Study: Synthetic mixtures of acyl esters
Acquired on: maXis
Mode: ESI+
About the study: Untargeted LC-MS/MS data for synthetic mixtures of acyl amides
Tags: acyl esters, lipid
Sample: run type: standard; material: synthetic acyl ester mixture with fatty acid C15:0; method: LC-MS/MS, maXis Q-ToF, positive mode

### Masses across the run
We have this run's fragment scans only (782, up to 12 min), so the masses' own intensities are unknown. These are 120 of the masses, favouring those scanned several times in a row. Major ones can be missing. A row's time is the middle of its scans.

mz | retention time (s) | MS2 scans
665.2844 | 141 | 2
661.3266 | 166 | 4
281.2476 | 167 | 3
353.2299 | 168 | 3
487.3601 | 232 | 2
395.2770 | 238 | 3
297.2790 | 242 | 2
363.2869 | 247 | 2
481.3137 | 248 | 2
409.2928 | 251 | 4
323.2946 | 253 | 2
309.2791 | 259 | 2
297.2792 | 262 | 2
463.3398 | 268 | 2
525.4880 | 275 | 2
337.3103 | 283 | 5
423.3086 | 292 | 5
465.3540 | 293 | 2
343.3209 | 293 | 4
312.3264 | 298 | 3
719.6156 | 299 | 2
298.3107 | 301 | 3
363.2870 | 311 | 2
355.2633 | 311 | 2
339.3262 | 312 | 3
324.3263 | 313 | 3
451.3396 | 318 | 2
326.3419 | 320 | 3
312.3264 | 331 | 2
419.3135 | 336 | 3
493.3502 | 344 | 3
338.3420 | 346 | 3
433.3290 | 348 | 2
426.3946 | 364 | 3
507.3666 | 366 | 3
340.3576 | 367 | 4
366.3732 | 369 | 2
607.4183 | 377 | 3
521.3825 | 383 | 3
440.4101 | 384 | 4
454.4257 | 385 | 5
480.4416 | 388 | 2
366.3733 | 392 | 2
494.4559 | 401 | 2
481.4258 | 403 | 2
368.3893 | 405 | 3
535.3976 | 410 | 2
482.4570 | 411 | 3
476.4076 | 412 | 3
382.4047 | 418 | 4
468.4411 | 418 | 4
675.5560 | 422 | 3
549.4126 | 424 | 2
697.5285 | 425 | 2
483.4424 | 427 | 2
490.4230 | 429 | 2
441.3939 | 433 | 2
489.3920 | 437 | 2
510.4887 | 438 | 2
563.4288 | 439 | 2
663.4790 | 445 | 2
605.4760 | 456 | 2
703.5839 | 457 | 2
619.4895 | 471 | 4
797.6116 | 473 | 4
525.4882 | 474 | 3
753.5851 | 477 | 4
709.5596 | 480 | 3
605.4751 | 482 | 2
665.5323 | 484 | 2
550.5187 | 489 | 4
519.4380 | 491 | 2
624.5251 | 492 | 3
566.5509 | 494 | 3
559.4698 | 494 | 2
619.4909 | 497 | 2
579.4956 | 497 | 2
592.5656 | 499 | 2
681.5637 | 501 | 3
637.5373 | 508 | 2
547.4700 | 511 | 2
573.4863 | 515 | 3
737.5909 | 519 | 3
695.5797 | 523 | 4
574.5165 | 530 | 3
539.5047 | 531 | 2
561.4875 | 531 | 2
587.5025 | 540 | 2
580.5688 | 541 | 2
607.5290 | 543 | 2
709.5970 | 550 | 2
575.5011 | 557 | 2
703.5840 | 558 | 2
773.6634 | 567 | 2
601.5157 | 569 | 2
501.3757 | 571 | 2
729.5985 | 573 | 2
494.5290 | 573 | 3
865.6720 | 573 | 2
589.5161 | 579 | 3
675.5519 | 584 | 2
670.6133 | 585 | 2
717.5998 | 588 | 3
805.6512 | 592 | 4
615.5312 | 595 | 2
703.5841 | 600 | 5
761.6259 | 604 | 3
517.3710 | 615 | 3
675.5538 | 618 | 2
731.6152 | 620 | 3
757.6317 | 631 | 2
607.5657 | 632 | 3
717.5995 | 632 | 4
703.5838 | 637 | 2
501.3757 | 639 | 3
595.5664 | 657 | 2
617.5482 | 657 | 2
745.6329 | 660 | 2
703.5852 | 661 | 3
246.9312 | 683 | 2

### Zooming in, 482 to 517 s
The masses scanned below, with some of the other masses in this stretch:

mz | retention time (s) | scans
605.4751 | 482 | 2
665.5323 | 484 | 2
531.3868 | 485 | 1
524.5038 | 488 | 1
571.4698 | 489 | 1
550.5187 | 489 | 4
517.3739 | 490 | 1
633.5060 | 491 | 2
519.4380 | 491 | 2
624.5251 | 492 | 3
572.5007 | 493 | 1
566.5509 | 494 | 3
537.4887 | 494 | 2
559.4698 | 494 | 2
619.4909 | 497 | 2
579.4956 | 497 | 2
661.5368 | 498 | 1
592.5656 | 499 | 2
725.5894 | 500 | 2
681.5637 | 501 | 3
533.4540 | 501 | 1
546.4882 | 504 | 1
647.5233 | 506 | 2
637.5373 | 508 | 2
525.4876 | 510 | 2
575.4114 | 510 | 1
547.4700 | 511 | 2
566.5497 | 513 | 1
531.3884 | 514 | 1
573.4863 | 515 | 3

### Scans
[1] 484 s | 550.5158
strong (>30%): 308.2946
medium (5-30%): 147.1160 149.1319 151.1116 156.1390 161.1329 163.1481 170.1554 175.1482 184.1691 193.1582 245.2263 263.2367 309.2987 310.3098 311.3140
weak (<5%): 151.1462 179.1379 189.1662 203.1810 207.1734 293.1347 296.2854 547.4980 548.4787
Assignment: Small ions: 163.1481 C12H19+, 161.1329 C12H17+, 156.1390 C9H18NO+, 151.1116 C10H15O+, 149.1319 C11H17+, 147.1160 C11H15+.

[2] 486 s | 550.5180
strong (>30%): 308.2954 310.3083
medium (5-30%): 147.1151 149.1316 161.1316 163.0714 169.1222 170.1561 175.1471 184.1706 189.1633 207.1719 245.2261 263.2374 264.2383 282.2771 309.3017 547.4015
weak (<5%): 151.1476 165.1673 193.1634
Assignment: Small ions: 169.1222 C10H17O2+, 161.1316 C12H17+, 149.1316 C11H17+.

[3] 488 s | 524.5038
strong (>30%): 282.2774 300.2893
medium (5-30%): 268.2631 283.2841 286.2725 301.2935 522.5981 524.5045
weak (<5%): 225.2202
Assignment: Best ion formula, uncertain: C33H66NO3+. Estimated probability 0.72. Class: Fatty Acyls. This scan alone may not settle the call.
Assigned peaks:
268.2631: C17H34NO+
286.2725: C17H36NO2+
300.2893: C18H38NO2+
524.5045: C33H66NO3+ (precursor)

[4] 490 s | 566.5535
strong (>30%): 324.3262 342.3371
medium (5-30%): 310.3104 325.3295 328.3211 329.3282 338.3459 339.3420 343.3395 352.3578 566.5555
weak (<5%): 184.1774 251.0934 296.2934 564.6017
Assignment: C36H72NO3+; most likely C36H71NO3 as [M+H]+. No structure assigned. Estimated probability 0.94.
Assigned peaks:
296.2934: C19H38NO+
310.3104: C20H40NO+
324.3262: C21H42NO+
328.3211: C20H42NO2+
342.3371: C21H44NO2+
352.3578: C23H46NO+
566.5555: C36H72NO3+ (precursor)

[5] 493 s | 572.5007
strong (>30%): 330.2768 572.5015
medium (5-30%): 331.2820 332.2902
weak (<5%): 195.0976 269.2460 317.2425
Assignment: Tentative formulas, best first: C32H66N3O5+, score 0.10.

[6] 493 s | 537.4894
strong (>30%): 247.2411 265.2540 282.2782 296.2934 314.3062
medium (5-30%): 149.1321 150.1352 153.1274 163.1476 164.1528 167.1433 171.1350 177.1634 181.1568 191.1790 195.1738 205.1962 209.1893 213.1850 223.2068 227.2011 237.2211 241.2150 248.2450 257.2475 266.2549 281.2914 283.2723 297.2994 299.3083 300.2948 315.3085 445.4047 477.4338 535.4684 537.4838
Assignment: Composition C34H65O4+; not identified further.

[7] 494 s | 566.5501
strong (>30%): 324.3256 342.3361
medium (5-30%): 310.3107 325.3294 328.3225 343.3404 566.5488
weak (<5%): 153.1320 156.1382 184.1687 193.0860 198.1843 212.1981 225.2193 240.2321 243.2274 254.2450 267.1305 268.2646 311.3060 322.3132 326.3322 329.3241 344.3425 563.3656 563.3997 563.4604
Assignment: C36H72NO3+; most likely C36H71NO3 as [M+H]+. No structure assigned. Estimated probability 0.95.
Assigned peaks:
310.3107: C20H40NO+
324.3256: C21H42NO+
328.3225: C20H42NO2+
342.3361: C21H44NO2+
566.5488: C36H72NO3+ (precursor)

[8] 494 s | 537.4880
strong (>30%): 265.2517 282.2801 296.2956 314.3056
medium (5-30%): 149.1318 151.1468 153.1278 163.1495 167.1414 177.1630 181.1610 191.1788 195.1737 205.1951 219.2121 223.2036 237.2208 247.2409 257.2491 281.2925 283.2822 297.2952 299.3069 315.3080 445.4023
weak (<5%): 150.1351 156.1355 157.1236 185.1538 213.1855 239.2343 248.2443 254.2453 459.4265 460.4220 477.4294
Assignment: Composition C34H65O4+; not identified further. Some main peaks are unassigned, so the spectrum may be mixed.

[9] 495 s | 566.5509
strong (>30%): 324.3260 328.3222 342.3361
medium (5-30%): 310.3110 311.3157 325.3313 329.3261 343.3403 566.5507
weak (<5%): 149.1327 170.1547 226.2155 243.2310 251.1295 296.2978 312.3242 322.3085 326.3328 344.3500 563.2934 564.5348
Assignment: C36H72NO3+; most likely C36H71NO3 as [M+H]+. No structure assigned. Estimated probability 0.95.
Assigned peaks:
310.3110: C20H40NO+
324.3260: C21H42NO+
328.3222: C20H42NO2+
342.3361: C21H44NO2+
566.5507: C36H72NO3+ (precursor)

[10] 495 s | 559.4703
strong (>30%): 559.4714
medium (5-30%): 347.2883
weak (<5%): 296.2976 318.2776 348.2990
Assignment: Best ion formula, uncertain: C36H63O4+. This scan alone may not settle the call.

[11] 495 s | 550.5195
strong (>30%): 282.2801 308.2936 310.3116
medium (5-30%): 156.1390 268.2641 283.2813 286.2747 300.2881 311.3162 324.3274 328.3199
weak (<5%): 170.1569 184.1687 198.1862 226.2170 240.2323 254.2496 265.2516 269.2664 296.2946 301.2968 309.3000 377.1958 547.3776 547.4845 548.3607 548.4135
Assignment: Best ion formula, uncertain: C35H68NO3+. Estimated probability 0.63.
Possible structures for C35H67NO3 [M+H]+ (probability):
0.04 2-(pentadecanoylamino)ethyl (Z)-octadec-9-enoate, CCCCCCCCC=CCCCCCCCC(=O)OCCNC(=O)CCCCCCCCCCCCCC
0.96 other
Assigned peaks:
156.1390: C9H18NO+
184.1687: C11H22NO+
265.2516: C18H33O+
268.2641: C17H34NO+
282.2801: C18H36NO+
286.2747: C17H36NO2+
300.2881: C18H38NO2+
308.2936: C20H38NO+
310.3116: C20H40NO+
324.3274: C21H42NO+
328.3199: C20H42NO2+

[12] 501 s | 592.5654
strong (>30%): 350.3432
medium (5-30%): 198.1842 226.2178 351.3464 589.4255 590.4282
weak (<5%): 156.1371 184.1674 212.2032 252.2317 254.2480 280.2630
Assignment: Best ion formula, uncertain: C38H74NO3+. Estimated probability 0.64.
Assigned peaks:
198.1842: C12H24NO+
280.2630: C18H34NO+
350.3432: C23H44NO+

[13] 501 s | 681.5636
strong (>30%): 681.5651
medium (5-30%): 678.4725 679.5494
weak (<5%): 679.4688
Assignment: Best ion formula, uncertain: C45H77O2S+.

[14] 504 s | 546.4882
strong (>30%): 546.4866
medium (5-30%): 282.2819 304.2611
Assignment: Best ion formula, uncertain: C33H65NNaO3+. This ion alone may not settle the call. Estimated probability 0.67.
Assigned peaks:
304.2611: C18H35NNaO+
546.4866: C33H65NNaO3+ (precursor)

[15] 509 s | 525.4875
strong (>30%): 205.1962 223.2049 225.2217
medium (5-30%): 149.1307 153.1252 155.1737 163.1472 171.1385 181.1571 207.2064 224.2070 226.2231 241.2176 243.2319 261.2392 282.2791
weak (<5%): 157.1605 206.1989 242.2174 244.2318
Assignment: Small ions: 171.1385 C10H19O2+, 163.1472 C12H19+.

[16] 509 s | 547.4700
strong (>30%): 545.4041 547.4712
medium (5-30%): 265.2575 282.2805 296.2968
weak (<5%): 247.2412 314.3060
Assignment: Composition C33H64NaO4+; not identified further. This ion alone may not settle the call.

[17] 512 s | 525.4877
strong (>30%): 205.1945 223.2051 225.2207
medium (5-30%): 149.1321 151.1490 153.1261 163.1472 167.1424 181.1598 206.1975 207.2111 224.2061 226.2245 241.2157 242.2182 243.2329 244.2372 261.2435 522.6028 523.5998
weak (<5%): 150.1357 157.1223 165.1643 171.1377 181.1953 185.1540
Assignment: Composition C33H65O4+; not identified further. Estimated probability 1.00. Class: Fatty Acyls.
Assigned peaks:
149.1321: C11H17+
151.1490: C11H19+
157.1223: C9H17O2+
163.1472: C12H19+
165.1643: C12H21+
167.1424: C11H19O+
181.1953: C13H25+
205.1945: C15H25+
207.2111: C15H27+
223.2051: C15H27O+
225.2207: C15H29O+
241.2157: C15H29O2+
243.2329: C15H31O2+
261.2435: C15H33O3+

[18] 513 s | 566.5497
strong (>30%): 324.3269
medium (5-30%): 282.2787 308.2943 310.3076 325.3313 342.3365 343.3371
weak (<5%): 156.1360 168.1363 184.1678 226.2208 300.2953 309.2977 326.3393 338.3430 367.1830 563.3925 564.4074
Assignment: Best ion formula, uncertain: C36H72NO3+. Estimated probability 0.82.
Possible structures for C36H71NO3 [M+H]+ (probability):
0.13 CCCCCCCCCCCCCCCCCC(=O)NCCCCCCCCCCCCCCCCCC(=O)O
0.87 other
Assigned peaks:
282.2787: C18H36NO+
308.2943: C20H38NO+
324.3269: C21H42NO+
342.3365: C21H44NO2+

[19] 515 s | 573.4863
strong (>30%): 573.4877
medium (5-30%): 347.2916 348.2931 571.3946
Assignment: Composition C35H66NaO4+; not identified further. This ion alone may not settle the call.

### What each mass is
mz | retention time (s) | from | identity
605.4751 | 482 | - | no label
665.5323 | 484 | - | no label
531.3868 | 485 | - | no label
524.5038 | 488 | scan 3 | tentatively C33H66NO3+
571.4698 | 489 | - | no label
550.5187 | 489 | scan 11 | tentatively C35H68NO3+
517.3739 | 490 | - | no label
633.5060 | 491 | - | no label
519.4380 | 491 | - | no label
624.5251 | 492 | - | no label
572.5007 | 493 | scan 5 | no label
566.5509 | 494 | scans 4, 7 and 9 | probably C36H71NO3 [M+H]+
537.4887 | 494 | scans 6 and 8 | probably C34H65O4+
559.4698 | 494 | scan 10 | tentatively C36H63O4+
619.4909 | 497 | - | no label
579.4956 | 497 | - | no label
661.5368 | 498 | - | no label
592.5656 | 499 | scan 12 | tentatively C38H74NO3+
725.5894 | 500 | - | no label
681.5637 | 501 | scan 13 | tentatively C45H77O2S+
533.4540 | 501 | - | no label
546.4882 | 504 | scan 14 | tentatively C33H65NNaO3+
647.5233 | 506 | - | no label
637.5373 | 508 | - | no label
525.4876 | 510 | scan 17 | C33H65O4+
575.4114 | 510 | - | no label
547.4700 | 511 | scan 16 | probably C33H64NaO4+
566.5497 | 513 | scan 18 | tentatively C36H72NO3+
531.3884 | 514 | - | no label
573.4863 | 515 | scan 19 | probably C35H66NaO4+